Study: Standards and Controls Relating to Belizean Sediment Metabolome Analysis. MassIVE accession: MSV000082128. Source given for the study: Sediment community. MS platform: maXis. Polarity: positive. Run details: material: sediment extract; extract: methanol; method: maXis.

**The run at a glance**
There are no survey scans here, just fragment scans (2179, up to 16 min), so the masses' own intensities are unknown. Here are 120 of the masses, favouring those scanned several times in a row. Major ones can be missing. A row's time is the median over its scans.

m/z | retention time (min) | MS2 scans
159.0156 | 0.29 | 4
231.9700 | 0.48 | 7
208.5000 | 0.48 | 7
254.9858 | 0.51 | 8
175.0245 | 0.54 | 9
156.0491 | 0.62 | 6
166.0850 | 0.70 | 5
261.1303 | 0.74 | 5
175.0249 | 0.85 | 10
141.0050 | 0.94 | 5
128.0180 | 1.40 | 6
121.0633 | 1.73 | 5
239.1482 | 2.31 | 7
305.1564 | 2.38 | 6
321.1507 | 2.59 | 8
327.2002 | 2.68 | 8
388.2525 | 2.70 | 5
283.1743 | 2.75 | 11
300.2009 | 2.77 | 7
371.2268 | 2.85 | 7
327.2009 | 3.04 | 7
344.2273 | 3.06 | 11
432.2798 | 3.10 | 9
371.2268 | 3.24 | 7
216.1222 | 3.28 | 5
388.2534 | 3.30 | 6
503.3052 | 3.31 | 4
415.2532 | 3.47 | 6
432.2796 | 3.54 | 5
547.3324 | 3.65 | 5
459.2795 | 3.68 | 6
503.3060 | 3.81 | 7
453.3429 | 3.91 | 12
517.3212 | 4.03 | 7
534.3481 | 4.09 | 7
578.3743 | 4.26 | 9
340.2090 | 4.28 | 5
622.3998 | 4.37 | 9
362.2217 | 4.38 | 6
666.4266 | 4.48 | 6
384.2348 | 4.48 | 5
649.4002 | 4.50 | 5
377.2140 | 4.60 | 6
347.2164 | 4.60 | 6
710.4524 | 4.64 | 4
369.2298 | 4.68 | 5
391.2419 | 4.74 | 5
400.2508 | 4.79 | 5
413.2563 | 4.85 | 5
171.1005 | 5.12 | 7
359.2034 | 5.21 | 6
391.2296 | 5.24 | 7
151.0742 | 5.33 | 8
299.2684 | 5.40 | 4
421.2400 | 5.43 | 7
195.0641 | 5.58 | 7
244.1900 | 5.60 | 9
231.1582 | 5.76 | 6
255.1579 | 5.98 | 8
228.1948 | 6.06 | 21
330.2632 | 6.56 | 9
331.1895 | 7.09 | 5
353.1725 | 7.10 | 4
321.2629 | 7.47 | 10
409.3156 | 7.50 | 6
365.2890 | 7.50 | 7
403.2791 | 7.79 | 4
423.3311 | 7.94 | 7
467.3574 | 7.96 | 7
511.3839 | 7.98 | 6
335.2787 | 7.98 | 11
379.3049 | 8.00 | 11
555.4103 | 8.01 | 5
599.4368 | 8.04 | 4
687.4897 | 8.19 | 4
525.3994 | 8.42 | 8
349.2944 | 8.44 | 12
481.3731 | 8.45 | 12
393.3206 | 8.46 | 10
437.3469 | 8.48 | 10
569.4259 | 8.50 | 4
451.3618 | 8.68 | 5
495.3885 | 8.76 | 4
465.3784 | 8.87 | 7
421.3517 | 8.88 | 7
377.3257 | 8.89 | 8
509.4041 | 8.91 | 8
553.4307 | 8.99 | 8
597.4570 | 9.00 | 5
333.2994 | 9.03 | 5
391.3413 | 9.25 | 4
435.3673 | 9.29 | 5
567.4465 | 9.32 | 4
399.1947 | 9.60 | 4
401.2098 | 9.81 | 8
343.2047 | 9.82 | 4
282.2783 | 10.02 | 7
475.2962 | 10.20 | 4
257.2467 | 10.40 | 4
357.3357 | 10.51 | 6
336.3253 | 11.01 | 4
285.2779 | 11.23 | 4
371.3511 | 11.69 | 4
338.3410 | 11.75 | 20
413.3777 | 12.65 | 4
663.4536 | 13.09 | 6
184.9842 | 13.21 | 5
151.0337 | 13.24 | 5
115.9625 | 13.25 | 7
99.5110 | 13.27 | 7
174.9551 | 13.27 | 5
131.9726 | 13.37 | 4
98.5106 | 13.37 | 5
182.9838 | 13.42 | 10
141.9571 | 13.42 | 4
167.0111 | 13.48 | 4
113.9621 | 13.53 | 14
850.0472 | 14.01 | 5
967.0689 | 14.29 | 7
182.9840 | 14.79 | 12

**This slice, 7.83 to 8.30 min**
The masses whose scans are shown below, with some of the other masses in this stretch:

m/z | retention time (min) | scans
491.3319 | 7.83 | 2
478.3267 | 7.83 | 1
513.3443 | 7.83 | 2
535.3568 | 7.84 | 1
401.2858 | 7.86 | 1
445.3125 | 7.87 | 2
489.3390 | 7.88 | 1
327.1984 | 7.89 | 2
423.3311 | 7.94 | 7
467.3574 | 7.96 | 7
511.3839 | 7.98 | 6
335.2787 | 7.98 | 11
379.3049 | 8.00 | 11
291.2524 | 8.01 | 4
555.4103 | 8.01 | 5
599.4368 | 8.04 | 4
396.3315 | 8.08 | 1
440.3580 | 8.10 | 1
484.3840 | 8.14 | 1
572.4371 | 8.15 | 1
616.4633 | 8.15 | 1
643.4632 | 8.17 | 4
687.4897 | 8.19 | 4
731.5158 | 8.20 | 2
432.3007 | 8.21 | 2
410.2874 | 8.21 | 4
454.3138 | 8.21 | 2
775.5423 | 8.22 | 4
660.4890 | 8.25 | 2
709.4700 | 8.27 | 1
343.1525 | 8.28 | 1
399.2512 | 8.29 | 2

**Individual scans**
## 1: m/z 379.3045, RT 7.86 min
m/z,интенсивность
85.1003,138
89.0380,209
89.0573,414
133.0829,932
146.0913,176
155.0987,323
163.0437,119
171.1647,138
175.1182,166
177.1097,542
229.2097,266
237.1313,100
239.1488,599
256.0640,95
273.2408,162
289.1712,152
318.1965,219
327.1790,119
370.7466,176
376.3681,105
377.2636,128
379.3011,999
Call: C20H43O6+; most likely C20H42O6 as [M+H]+. No structure assigned. Much of the strong signal is not assigned to this ion.

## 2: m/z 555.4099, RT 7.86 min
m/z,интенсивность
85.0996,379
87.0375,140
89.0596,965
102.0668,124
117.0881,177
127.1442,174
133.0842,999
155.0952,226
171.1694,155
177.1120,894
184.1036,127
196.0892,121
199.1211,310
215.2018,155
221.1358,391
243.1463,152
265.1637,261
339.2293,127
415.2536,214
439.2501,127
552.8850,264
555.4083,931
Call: Ion formula probably C28H59O10+.

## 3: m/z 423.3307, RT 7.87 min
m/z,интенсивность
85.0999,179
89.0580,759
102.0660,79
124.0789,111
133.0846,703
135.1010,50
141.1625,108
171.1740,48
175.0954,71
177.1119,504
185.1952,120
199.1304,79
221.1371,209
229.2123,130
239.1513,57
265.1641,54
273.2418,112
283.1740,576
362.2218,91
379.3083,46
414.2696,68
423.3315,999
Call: By mass alone: 141.1625 C10H21+, 135.1010 C6H15O3+, 85.0999 C6H13+. No formula scored well. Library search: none.

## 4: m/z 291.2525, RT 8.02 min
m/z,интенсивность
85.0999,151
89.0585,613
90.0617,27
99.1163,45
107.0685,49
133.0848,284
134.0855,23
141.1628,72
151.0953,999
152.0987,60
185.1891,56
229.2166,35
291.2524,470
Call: C16H35O4+; most likely C16H34O4 as [M+H]+. No structure assigned. (p = 0.96). Class: Organooxygen compounds.
Assigned peaks: 85.0999 C6H13+; 99.1163 C7H15+ loss of C9H20O4; 141.1628 C10H21+ loss of C6H14O4; 151.0953 C6H15O4+ loss of C10H20; 185.1891 C12H25O+ loss of C4H10O3; 291.2524 C16H35O4+ precursor

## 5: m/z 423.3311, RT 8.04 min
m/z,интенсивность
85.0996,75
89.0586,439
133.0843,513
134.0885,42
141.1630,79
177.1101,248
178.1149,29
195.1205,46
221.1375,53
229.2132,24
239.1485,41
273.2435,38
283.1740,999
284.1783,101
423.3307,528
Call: C22H47O7+; most likely C22H46O7 as [M+H]+. No structure assigned. (p = 0.97). Class: Organooxygen compounds.
Possible structures for C22H46O7 [M+H]+ (probability): 0.47 CCCCCCCCCCOCCOCCOCCOCCOCCOCCO; 0.04 CC(C)CCCCCCCOCCOCCOCCOCCOCCOCCO; 0.04 CCCCCC(CCC)COCCOCCOCCOCCOCCOCCO; 0.45 not listed
Assigned peaks: 85.0996 C6H13+; 89.0586 C4H9O2+; 133.0843 C6H13O3+; 141.1630 C10H21+; 177.1101 C8H17O4+; 195.1205 C8H19O5+; 221.1375 C10H21O5+; 283.1740 C12H27O7+ loss of C10H20; 423.3307 C22H47O7+ precursor

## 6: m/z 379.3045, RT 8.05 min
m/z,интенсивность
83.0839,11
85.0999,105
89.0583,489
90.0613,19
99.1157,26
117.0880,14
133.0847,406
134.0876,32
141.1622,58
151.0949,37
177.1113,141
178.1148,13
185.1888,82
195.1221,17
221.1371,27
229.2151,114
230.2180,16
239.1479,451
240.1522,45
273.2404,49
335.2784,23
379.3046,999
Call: C20H43O6+; most likely C20H42O6 as [M+H]+. No structure assigned. (p = 0.97). Class: Organooxygen compounds.
Possible structures for C20H42O6 [M+H]+ (probability): 0.43 2-[2-[2-[2-(2-decoxyethoxy)ethoxy]ethoxy]ethoxy]ethanol, CCCCCCCCCCOCCOCCOCCOCCOCCO; 0.17 CCCCCCCCC(C)OCCOCCOCCOCCOCCO; 0.04 CCCCCCC(C)CCOCCOCCOCCOCCOCCO; 0.36 not listed
Assigned peaks: 85.0999 C6H13+; 89.0583 C4H9O2+; 99.1157 C7H15+; 133.0847 C6H13O3+; 141.1622 C10H21+; 151.0949 C6H15O4+; 177.1113 C8H17O4+; 185.1888 C12H25O+ loss of C8H18O5; 221.1371 C10H21O5+ loss of C10H22O; 229.2151 C14H29O2+ loss of C6H14O4; 239.1479 C10H23O6+ loss of C10H20; 273.2404 C16H33O3+ loss of C4H10O3; 379.3046 C20H43O6+ precursor

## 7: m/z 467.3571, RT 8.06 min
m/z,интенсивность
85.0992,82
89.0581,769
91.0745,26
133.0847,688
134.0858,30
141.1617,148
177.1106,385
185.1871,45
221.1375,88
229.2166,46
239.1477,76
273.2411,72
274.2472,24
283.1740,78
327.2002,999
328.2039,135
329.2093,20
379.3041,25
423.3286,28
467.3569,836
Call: C24H51O8+; most likely C24H50O8 as [M+H]+. No structure assigned. (p = 0.93). Class: Organooxygen compounds.
Assigned peaks: 133.0847 C6H13O3+; 177.1106 C8H17O4+; 221.1375 C10H21O5+; 239.1477 C10H23O6+; 273.2411 C16H33O3+ loss of C8H18O5; 283.1740 C12H27O7+ loss of C12H24O; 327.2002 C14H31O8+ loss of C10H20; 467.3569 C24H51O8+ precursor

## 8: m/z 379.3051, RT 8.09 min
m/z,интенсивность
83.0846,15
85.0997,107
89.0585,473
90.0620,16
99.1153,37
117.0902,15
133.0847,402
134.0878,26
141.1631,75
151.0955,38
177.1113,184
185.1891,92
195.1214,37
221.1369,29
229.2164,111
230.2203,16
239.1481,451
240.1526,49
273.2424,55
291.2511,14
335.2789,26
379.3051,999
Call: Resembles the [M+H]+ spectrum of Laureth-5 (CCCCCCCCCCCCOCCOCCOCCOCCOCCO, m/z 407.3367); the precursor differs by -C2H4. Likely C20H42O6, observed as [M+H]+. Suggests C2H4 fewer (chain two carbons shorter). The link is tentative.
Assigned peaks: 83.0846 C6H11+; 85.0997 C6H13+; 89.0585 C4H9O2+; 99.1153 C7H15+; 117.0902 C6H13O2+; 133.0847 C6H13O3+; 141.1631 C10H21+; 151.0955 C6H15O4+; 177.1113 C8H17O4+; 195.1214 C8H19O5+ loss of C12H24O; 239.1481 C10H23O6+ loss of C10H20; 379.3051 C20H43O6+ precursor

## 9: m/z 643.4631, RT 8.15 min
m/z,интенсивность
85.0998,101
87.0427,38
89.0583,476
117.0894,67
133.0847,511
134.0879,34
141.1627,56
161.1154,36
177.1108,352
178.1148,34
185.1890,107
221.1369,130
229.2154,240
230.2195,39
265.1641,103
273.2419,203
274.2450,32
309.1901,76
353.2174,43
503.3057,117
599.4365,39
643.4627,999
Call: By mass alone: 141.1627 C10H21+, 133.0847 C6H13O3+. No formula scored well. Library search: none.

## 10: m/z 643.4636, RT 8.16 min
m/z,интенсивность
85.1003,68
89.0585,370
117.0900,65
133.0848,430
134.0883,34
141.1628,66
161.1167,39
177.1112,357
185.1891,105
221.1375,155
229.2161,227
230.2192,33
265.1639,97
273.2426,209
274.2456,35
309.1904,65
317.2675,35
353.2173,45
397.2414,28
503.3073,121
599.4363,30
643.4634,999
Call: By mass alone: 161.1167 C8H17O3+, 141.1628 C10H21+, 133.0848 C6H13O3+, 117.0900 C6H13O2+, 89.0585 C4H9O2+, 85.1003 C6H13+. No formula scored well. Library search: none.

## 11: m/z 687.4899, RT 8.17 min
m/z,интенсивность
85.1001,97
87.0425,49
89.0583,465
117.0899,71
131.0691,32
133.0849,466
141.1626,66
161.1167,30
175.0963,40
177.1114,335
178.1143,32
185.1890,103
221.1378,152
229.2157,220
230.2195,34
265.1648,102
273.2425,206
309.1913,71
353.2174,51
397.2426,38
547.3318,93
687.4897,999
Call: By mass alone: 161.1167 C8H17O3+, 141.1626 C10H21+, 133.0849 C6H13O3+, 85.1001 C6H13+. No formula scored well. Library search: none.

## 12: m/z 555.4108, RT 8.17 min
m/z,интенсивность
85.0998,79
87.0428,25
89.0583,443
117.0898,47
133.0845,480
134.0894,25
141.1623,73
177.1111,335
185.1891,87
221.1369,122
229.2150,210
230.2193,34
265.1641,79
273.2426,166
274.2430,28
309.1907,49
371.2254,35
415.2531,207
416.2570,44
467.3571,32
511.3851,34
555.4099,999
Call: By mass alone: 141.1623 C10H21+, 87.0428 C4H7O2+. Ranked ion formulas (unconfirmed): C29H55N4O6+, score 0.14. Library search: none.

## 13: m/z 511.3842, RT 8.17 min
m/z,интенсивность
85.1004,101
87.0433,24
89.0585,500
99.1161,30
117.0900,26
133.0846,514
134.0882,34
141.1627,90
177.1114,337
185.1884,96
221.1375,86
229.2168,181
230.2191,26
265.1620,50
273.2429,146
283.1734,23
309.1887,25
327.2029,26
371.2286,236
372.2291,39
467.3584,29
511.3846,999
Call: By mass alone: 141.1627 C10H21+, 117.0900 C6H13O2+, 99.1161 C7H15+, 89.0585 C4H9O2+, 85.1004 C6H13+. No formula scored well. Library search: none.

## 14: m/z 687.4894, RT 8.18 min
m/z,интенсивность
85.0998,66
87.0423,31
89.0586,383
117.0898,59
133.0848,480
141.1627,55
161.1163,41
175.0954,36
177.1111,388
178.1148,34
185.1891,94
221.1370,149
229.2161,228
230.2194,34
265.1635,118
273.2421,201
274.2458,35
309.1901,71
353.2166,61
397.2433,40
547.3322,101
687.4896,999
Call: By mass alone: 161.1163 C8H17O3+, 141.1627 C10H21+, 133.0848 C6H13O3+, 89.0586 C4H9O2+. Ranked ion formulas (unconfirmed): C35H67N4O9+, score 0.15. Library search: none.

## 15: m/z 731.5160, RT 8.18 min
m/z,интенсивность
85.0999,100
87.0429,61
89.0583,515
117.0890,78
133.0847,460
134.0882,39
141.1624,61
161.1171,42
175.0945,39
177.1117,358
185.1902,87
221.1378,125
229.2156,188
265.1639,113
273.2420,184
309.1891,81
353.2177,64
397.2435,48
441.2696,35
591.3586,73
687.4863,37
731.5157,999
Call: By mass alone: 141.1624 C10H21+, 87.0429 C4H7O2+, 85.0999 C6H13+. No formula scored well. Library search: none.

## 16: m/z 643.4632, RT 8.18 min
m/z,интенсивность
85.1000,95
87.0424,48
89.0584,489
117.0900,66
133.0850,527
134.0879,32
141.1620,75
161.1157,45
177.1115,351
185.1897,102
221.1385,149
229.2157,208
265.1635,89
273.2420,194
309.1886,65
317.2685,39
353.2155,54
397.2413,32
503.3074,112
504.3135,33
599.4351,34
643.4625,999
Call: By mass alone: 133.0850 C6H13O3+, 117.0900 C6H13O2+, 89.0584 C4H9O2+, 85.1000 C6H13+. No formula scored well. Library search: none.

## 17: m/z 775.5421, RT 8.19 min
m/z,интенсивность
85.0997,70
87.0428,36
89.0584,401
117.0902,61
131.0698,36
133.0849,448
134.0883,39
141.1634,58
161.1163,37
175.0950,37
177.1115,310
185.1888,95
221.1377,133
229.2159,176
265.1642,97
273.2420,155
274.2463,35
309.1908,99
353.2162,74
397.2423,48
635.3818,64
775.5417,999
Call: By mass alone: 161.1163 C8H17O3+, 141.1634 C10H21+, 133.0849 C6H13O3+, 131.0698 C6H11O3+, 117.0902 C6H13O2+, 89.0584 C4H9O2+, 87.0428 C4H7O2+. No formula scored well. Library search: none.

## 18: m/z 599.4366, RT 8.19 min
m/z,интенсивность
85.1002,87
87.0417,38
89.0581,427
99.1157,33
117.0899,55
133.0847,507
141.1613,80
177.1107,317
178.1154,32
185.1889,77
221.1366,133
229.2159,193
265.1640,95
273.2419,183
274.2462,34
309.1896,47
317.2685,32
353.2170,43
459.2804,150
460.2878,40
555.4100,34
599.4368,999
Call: By mass alone: 99.1157 C7H15+, 85.1002 C6H13+. No formula scored well. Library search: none.

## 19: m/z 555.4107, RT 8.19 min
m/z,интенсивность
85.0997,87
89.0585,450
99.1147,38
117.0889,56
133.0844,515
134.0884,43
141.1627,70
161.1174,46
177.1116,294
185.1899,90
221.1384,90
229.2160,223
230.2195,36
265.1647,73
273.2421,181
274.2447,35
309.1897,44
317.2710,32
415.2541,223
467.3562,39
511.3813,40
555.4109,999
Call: By mass alone: 141.1627 C10H21+, 89.0585 C4H9O2+. Ranked ion formulas (unconfirmed): C29H55N4O6+, score 0.20. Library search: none.

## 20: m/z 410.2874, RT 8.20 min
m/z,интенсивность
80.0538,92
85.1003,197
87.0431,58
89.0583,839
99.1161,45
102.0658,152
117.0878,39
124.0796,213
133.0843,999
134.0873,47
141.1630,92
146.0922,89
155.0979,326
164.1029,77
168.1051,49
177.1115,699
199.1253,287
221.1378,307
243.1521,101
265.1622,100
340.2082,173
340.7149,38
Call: By mass alone: 141.1630 C10H21+, 87.0431 C4H7O2+, 85.1003 C6H13+. No formula scored well. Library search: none.

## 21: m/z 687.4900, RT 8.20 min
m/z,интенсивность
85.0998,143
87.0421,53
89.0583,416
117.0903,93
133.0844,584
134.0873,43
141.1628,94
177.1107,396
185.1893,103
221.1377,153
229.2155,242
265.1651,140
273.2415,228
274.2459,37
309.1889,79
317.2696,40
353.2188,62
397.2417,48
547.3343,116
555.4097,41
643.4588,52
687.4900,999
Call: By mass alone: 141.1628 C10H21+, 117.0903 C6H13O2+. No formula scored well. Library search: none.

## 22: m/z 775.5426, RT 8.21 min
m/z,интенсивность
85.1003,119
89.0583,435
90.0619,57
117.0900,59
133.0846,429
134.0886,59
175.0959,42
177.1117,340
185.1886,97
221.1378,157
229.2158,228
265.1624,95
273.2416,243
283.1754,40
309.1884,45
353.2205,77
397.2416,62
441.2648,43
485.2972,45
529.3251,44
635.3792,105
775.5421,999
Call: By mass alone: 117.0900 C6H13O2+, 85.1003 C6H13+. No formula scored well. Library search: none.

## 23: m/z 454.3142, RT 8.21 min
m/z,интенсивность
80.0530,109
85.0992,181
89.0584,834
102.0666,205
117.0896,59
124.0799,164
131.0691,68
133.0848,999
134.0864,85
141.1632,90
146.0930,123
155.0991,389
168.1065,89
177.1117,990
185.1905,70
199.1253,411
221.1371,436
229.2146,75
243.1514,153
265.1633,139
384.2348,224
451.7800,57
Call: By mass alone: 141.1632 C10H21+, 133.0848 C6H13O3+, 131.0691 C6H11O3+, 89.0584 C4H9O2+. No formula scored well. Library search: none.

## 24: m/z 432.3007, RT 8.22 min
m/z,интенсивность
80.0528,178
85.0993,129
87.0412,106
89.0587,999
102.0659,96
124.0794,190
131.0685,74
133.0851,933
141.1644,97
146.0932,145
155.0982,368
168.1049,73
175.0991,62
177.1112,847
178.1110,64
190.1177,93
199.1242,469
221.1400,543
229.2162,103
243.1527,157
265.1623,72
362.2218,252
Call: By mass alone: 133.0851 C6H13O3+, 89.0587 C4H9O2+. No formula scored well. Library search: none.

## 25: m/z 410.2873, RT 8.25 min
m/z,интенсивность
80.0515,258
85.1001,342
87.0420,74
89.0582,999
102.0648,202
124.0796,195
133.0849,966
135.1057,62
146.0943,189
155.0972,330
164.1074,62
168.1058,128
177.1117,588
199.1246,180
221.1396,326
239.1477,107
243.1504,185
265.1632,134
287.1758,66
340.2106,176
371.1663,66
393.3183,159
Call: By mass alone: 133.0849 C6H13O3+, 102.0648 C3H8N3O+, 85.1001 C6H13+. No formula scored well. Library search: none.

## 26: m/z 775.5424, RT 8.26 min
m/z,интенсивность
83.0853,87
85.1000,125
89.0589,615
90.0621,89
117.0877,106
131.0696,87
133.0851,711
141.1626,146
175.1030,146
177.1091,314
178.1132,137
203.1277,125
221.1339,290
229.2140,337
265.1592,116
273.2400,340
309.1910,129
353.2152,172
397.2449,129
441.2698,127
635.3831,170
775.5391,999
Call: Ion formula probably C38H79O15+. This scan alone may not settle the call. (p = 0.68).
Possible structures for C38H78O15 [M+H]+ (probability): 0.24 CCCCCCCCCCOCCOCCOCCOCCOCCOCCOCCOCCOCCOCCOCCOCCOCCOCCO; 0.76 not listed
Assigned peaks: 83.0853 C6H11+; 85.1000 C6H13+; 89.0589 C4H9O2+; 131.0696 C6H11O3+; 133.0851 C6H13O3+; 141.1626 C10H21+; 229.2140 C14H29O2+; 273.2400 C16H33O3+; 353.2152 C16H33O8+; 635.3831 C28H59O15+ loss of C10H20; 775.5391 C38H79O15+ precursor

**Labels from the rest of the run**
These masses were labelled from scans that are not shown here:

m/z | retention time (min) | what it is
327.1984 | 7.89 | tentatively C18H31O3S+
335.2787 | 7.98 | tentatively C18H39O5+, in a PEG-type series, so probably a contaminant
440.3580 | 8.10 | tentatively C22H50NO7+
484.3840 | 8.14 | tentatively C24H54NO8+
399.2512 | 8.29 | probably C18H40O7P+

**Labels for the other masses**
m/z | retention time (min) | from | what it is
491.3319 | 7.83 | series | likely an ethoxylated polymer, in a series with steps of C2H4O
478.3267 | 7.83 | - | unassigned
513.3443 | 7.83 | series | likely an ethoxylated polymer, in a series with steps of C2H4O
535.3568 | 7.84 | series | likely an ethoxylated polymer, in a series with steps of C2H4O
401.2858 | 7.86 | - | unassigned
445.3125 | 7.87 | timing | probably [M+Na]+ of the molecule that gives 423.3311 (C22H46O7), in a PEG-type series, so probably a contaminant
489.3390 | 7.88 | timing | probably [M+Na]+ of the molecule that gives 467.3574 (C24H50O8), in a PEG-type series, so probably a contaminant
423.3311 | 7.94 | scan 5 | probably C22H46O7 [M+H]+, in a PEG-type series, so probably a contaminant
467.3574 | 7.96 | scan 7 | probably C24H50O8 [M+H]+, in a PEG-type series, so probably a contaminant
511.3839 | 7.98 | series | likely an ethoxylated polymer, in a series with steps of C2H4O
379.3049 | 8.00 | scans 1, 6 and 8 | probably C20H42O6 [M+H]+ (the spectrum may be mixed), in a PEG-type series, so probably a contaminant
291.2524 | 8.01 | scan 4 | probably C16H34O4 [M+H]+, in a PEG-type series, so probably a contaminant
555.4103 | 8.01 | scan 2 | tentatively C28H59O10+, in a PEG-type series, so probably a contaminant
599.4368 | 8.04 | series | likely an ethoxylated polymer, in a series with steps of C2H4O
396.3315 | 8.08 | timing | probably [M+NH4]+ of the molecule that gives 379.3049 (C20H42O6), in a PEG-type series, so probably a contaminant
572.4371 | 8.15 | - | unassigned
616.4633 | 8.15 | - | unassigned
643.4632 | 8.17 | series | likely an ethoxylated polymer, in a series with steps of C2H4O
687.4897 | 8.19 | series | likely an ethoxylated polymer, in a series with steps of C2H4O
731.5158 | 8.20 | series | likely an ethoxylated polymer, in a series with steps of C2H4O
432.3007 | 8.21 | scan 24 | unassigned
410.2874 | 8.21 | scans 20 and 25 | unassigned
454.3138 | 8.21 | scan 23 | unassigned
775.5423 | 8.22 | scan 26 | tentatively C38H79O15+, in a PEG-type series, so probably a contaminant
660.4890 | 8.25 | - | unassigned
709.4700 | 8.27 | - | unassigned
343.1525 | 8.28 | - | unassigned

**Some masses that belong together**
- At 7.94 min, 2 masses probably come from one molecule, C22H46O7, in a PEG-type series, so probably a contaminant: 423.3311 [M+H]+ and 445.3125 [M+Na]+.
- At 7.96 min, 2 masses probably come from one molecule, C24H50O8, in a PEG-type series, so probably a contaminant: 467.3574 [M+H]+ and 489.3390 [M+Na]+.
- At 8.00 min, 2 masses probably come from one molecule, C20H42O6, in a PEG-type series, so probably a contaminant: 379.3049 [M+H]+ and 396.3315 [M+NH4]+.